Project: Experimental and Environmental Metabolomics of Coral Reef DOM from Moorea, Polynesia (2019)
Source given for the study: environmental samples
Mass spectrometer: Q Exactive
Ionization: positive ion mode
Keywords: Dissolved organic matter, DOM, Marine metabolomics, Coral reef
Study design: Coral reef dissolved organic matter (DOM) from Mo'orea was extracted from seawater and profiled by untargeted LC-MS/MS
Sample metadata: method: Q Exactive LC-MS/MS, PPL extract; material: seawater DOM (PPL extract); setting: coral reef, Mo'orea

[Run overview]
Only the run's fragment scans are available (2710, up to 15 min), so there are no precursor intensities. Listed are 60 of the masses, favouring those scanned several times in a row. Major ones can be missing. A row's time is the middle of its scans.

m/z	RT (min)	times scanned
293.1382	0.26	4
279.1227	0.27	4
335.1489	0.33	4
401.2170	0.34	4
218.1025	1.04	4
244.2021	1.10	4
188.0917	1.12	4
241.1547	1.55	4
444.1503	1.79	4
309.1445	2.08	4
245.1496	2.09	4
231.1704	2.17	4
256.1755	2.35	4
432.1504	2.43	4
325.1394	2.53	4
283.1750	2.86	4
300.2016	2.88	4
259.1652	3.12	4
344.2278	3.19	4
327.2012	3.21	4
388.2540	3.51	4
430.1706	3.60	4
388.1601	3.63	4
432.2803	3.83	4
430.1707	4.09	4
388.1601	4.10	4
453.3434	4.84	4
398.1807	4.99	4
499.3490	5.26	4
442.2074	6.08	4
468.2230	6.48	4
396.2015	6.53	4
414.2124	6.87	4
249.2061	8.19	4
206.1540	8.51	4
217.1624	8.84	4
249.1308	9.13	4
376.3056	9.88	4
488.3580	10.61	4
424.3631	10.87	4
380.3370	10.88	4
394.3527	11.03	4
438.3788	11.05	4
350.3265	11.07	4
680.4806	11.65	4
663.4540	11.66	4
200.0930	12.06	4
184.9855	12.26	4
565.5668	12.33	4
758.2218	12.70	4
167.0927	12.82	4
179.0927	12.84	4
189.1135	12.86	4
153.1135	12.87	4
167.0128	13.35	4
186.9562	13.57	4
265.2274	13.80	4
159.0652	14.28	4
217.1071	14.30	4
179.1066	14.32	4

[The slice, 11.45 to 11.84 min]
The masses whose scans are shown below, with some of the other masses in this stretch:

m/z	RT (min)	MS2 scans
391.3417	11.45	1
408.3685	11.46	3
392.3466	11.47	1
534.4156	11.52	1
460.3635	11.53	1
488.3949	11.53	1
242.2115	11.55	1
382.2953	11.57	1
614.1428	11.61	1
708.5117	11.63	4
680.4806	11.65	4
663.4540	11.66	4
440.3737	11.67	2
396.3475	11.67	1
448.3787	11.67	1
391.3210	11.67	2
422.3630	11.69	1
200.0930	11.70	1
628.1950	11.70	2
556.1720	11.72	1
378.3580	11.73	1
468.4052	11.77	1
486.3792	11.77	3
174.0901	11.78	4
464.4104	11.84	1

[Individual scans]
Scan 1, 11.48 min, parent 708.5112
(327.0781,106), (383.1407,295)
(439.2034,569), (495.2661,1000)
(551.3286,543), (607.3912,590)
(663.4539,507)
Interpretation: Reads as siloxane background ion. This scan alone may not settle the call. (p = 0.93)

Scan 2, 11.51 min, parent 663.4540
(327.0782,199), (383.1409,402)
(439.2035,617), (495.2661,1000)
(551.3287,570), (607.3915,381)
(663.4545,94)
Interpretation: Tris(2,4-di-tert-butylphenyl)phosphate, C42H63O4P, [M+H]+, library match (level 2). SMILES c1cc(C(C)(C)C)cc(C(C)(C)C)c1OP(=O)(Oc1ccc(C(C)(C)C)cc1C(C)(C)C)Oc1ccc(C(C)(C)C)cc1C(C)(C)C.
Peak formulas, by exact mass:
383.1409 C22H24O4P+
439.2035 C26H32O4P+
495.2661 C30H40O4P+
551.3287 C34H48O4P+
607.3915 C38H56O4P+ loss of C4H8
663.4545 C42H64O4P+ (precursor)

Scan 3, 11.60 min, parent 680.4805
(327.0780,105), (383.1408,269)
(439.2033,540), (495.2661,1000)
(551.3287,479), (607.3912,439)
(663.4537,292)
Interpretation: Comes out with scan 2, and the two masses fit one molecule, C42H63O4P, as [M+H]+ there and [M+NH4]+ here. Likely Tris(2,4-di-tert-butylphenyl)phosphate, CC(C)(C)c1ccc(OP(=O)(Oc2ccc(C(C)(C)C)cc2C(C)(C)C)Oc2ccc(C(C)(C)C)cc2C(C)(C)C)c(C(C)(C)C)c1 (C42H63O4P, [M+NH4]+). (p = 0.84). Class: Organic phosphoric acids and derivatives.
Peak formulas, by exact mass:
327.0780 C18H16O4P+
383.1408 C22H24O4P+
439.2033 C26H32O4P+
495.2661 C30H40O4P+
551.3287 C34H48O4P+
607.3912 C38H56O4P+ loss of C4H11N
663.4537 C42H64O4P+ loss of NH3
Candidates for C42H63O4P [M+NH4]+, with the chance of each:
Tris(2,4-di-tert-butylphenyl)phosphate, CC(C)(C)c1ccc(OP(=O)(Oc2ccc(C(C)(C)C)cc2C(C)(C)C)Oc2ccc(C(C)(C)C)cc2C(C)(C)C)c(C(C)(C)C)c1 84%
something else 16%

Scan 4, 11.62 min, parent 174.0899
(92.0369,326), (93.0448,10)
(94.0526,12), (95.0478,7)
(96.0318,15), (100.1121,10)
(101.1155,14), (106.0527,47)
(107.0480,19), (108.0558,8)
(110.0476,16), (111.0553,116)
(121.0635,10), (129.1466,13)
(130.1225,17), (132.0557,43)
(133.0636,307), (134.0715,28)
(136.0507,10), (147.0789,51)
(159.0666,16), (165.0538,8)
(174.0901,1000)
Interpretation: Neutral losses: HCN to 147.0789. Low-mass fragments fit 159.0666 C8H7N4+, 134.0715 C7H8N3+, 132.0557 C7H6N3+.

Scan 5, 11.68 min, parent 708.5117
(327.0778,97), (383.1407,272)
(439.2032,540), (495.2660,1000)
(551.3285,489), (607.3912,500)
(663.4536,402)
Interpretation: Reads as siloxane background ion. This scan alone may not settle the call. (p = 0.93)

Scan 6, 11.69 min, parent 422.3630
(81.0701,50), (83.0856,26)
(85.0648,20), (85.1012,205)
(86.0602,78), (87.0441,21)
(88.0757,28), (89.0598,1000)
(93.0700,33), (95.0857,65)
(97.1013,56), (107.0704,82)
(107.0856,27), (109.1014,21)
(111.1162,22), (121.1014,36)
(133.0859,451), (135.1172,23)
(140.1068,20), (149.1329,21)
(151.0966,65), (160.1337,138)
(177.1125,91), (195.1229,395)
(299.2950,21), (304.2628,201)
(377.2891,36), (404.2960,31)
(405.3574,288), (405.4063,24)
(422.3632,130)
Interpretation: Likely formula C26H47NO3 ([M+H]+, ion C26H48NO3+). This scan alone may not settle the call. (p = 0.79).
Peak formulas, by exact mass:
81.0701 C6H9+
85.1012 C6H13+
86.0602 C4H8NO+
95.0857 C7H11+
97.1013 C7H13+
107.0704 C4H11O3+
160.1337 C8H18NO2+
304.2628 C20H34NO+
422.3632 C26H48NO3+ (precursor)

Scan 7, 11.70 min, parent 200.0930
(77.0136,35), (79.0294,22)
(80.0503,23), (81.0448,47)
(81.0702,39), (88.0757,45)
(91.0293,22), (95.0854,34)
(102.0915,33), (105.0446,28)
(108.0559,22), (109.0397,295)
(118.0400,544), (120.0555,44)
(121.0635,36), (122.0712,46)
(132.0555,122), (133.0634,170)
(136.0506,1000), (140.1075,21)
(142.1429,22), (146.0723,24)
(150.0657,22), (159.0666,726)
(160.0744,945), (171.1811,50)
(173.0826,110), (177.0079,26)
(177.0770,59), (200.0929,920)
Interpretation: Ion formula C10H10N5+; adduct and structure open. (p = 0.93).
Peak formulas, by exact mass:
81.0448 C4H5N2+
118.0400 C6H4N3+ loss of C4H6N2
120.0555 C6H6N3+ loss of C4H4N2
122.0712 C6H8N3+ loss of C4H2N2
132.0555 C7H6N3+ loss of C3H4N2
133.0634 C7H7N3+•
159.0666 C8H7N4+ loss of C2H3N
160.0744 C8H8N4+•
173.0826 C9H9N4+ loss of HCN
200.0929 C10H10N5+ (precursor)

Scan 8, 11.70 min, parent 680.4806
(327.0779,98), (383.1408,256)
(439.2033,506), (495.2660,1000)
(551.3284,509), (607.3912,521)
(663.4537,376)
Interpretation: Appears at about the same time as scan 2, and the two masses fit one molecule, C42H63O4P, as [M+H]+ there and [M+NH4]+ here. Likely Tris(2,4-di-tert-butylphenyl)phosphate, CC(C)(C)c1ccc(OP(=O)(Oc2ccc(C(C)(C)C)cc2C(C)(C)C)Oc2ccc(C(C)(C)C)cc2C(C)(C)C)c(C(C)(C)C)c1 (C42H63O4P, [M+NH4]+). (p = 0.84).
Peak formulas, by exact mass:
327.0779 C18H16O4P+
383.1408 C22H24O4P+
439.2033 C26H32O4P+
495.2660 C30H40O4P+
551.3284 C34H48O4P+
607.3912 C38H56O4P+ loss of C4H11N
663.4537 C42H64O4P+ loss of NH3
Candidates for C42H63O4P [M+NH4]+, with the chance of each:
Tris(2,4-di-tert-butylphenyl)phosphate, CC(C)(C)c1ccc(OP(=O)(Oc2ccc(C(C)(C)C)cc2C(C)(C)C)Oc2ccc(C(C)(C)C)cc2C(C)(C)C)c(C(C)(C)C)c1 84%
something else 16%

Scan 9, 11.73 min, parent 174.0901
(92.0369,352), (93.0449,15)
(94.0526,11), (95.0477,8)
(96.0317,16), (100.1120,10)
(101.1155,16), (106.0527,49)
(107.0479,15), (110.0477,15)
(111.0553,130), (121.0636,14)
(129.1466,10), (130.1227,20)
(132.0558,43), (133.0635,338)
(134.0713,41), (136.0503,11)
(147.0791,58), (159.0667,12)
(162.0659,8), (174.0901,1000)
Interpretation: Neutral losses: HCN to 147.0791. Low-mass fragments fit 134.0713 C7H8N3+, 132.0558 C7H6N3+.

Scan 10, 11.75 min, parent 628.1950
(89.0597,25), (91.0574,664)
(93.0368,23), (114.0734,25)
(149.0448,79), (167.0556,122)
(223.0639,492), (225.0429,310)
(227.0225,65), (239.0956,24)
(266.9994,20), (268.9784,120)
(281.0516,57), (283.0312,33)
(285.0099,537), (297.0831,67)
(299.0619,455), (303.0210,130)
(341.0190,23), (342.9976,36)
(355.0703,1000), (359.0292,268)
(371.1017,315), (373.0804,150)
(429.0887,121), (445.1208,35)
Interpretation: Reads as siloxane background ion. (p = 0.95)

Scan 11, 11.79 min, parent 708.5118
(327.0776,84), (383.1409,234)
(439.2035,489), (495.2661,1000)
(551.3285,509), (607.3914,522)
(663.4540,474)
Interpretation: Reads as siloxane background ion. This scan alone may not settle the call. (p = 0.93)

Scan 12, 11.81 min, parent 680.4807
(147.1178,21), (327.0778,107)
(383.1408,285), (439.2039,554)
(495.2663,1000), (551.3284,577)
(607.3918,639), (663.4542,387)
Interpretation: This mass peaks at the same time as that of scan 2, and the two masses fit one molecule, C42H63O4P, as [M+H]+ there and [M+NH4]+ here. Likely Tris(2,4-di-tert-butylphenyl)phosphate, CC(C)(C)c1ccc(OP(=O)(Oc2ccc(C(C)(C)C)cc2C(C)(C)C)Oc2ccc(C(C)(C)C)cc2C(C)(C)C)c(C(C)(C)C)c1 (C42H63O4P, [M+NH4]+). (p = 0.84).
Peak formulas, by exact mass:
327.0778 C18H16O4P+
383.1408 C22H24O4P+
439.2039 C26H32O4P+
495.2663 C30H40O4P+
551.3284 C34H48O4P+
607.3918 C38H56O4P+ loss of C4H11N
663.4542 C42H64O4P+ loss of NH3
Candidates for C42H63O4P [M+NH4]+, with the chance of each:
Tris(2,4-di-tert-butylphenyl)phosphate, CC(C)(C)c1ccc(OP(=O)(Oc2ccc(C(C)(C)C)cc2C(C)(C)C)Oc2ccc(C(C)(C)C)cc2C(C)(C)C)c(C(C)(C)C)c1 84%
something else 16%

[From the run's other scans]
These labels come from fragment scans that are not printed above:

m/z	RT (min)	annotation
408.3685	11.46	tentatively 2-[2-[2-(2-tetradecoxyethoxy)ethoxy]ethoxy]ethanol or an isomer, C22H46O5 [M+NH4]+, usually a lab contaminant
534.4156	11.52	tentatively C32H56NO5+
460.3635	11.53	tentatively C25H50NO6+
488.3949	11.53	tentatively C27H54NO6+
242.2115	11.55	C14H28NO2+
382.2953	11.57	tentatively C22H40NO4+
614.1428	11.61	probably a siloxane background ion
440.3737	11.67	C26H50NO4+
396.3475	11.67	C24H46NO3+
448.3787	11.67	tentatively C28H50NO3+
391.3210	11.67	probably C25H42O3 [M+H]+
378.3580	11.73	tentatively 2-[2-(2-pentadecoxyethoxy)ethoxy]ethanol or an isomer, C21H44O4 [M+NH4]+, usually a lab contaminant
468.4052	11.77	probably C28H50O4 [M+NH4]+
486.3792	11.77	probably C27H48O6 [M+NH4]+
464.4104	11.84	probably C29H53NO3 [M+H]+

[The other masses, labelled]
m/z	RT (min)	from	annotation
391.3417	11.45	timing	probably [M+H]+ of the molecule that gives 408.3685 (C22H46O5), usually a lab contaminant
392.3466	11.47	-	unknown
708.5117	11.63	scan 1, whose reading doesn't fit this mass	unknown
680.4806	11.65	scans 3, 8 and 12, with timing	probably [M+NH4]+ of the molecule that gives 663.4540 (putatively Tris(2,4-di-tert-butylphenyl)phosphate), usually a lab contaminant
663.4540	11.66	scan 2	putatively Tris(2,4-di-tert-butylphenyl)phosphate, C42H63O4P [M+H]+, usually a lab contaminant
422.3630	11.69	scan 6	probably C26H47NO3 [M+H]+
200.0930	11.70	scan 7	C10H10N5+
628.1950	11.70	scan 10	probably a siloxane background ion
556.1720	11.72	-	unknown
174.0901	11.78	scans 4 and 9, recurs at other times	unknown (perhaps background, or a peak's tail)

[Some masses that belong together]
- At 11.46 min, 2 masses probably come from one molecule, tentatively 2-[2-[2-(2-tetradecoxyethoxy)ethoxy]ethoxy]ethanol or an isomer (C22H46O5), usually a lab contaminant: 408.3685 [M+NH4]+ and 391.3417 [M+H]+.
- At 11.66 min, 2 masses probably come from one molecule, putatively Tris(2,4-di-tert-butylphenyl)phosphate (C42H63O4P), usually a lab contaminant: 663.4540 [M+H]+ and 680.4806 [M+NH4]+.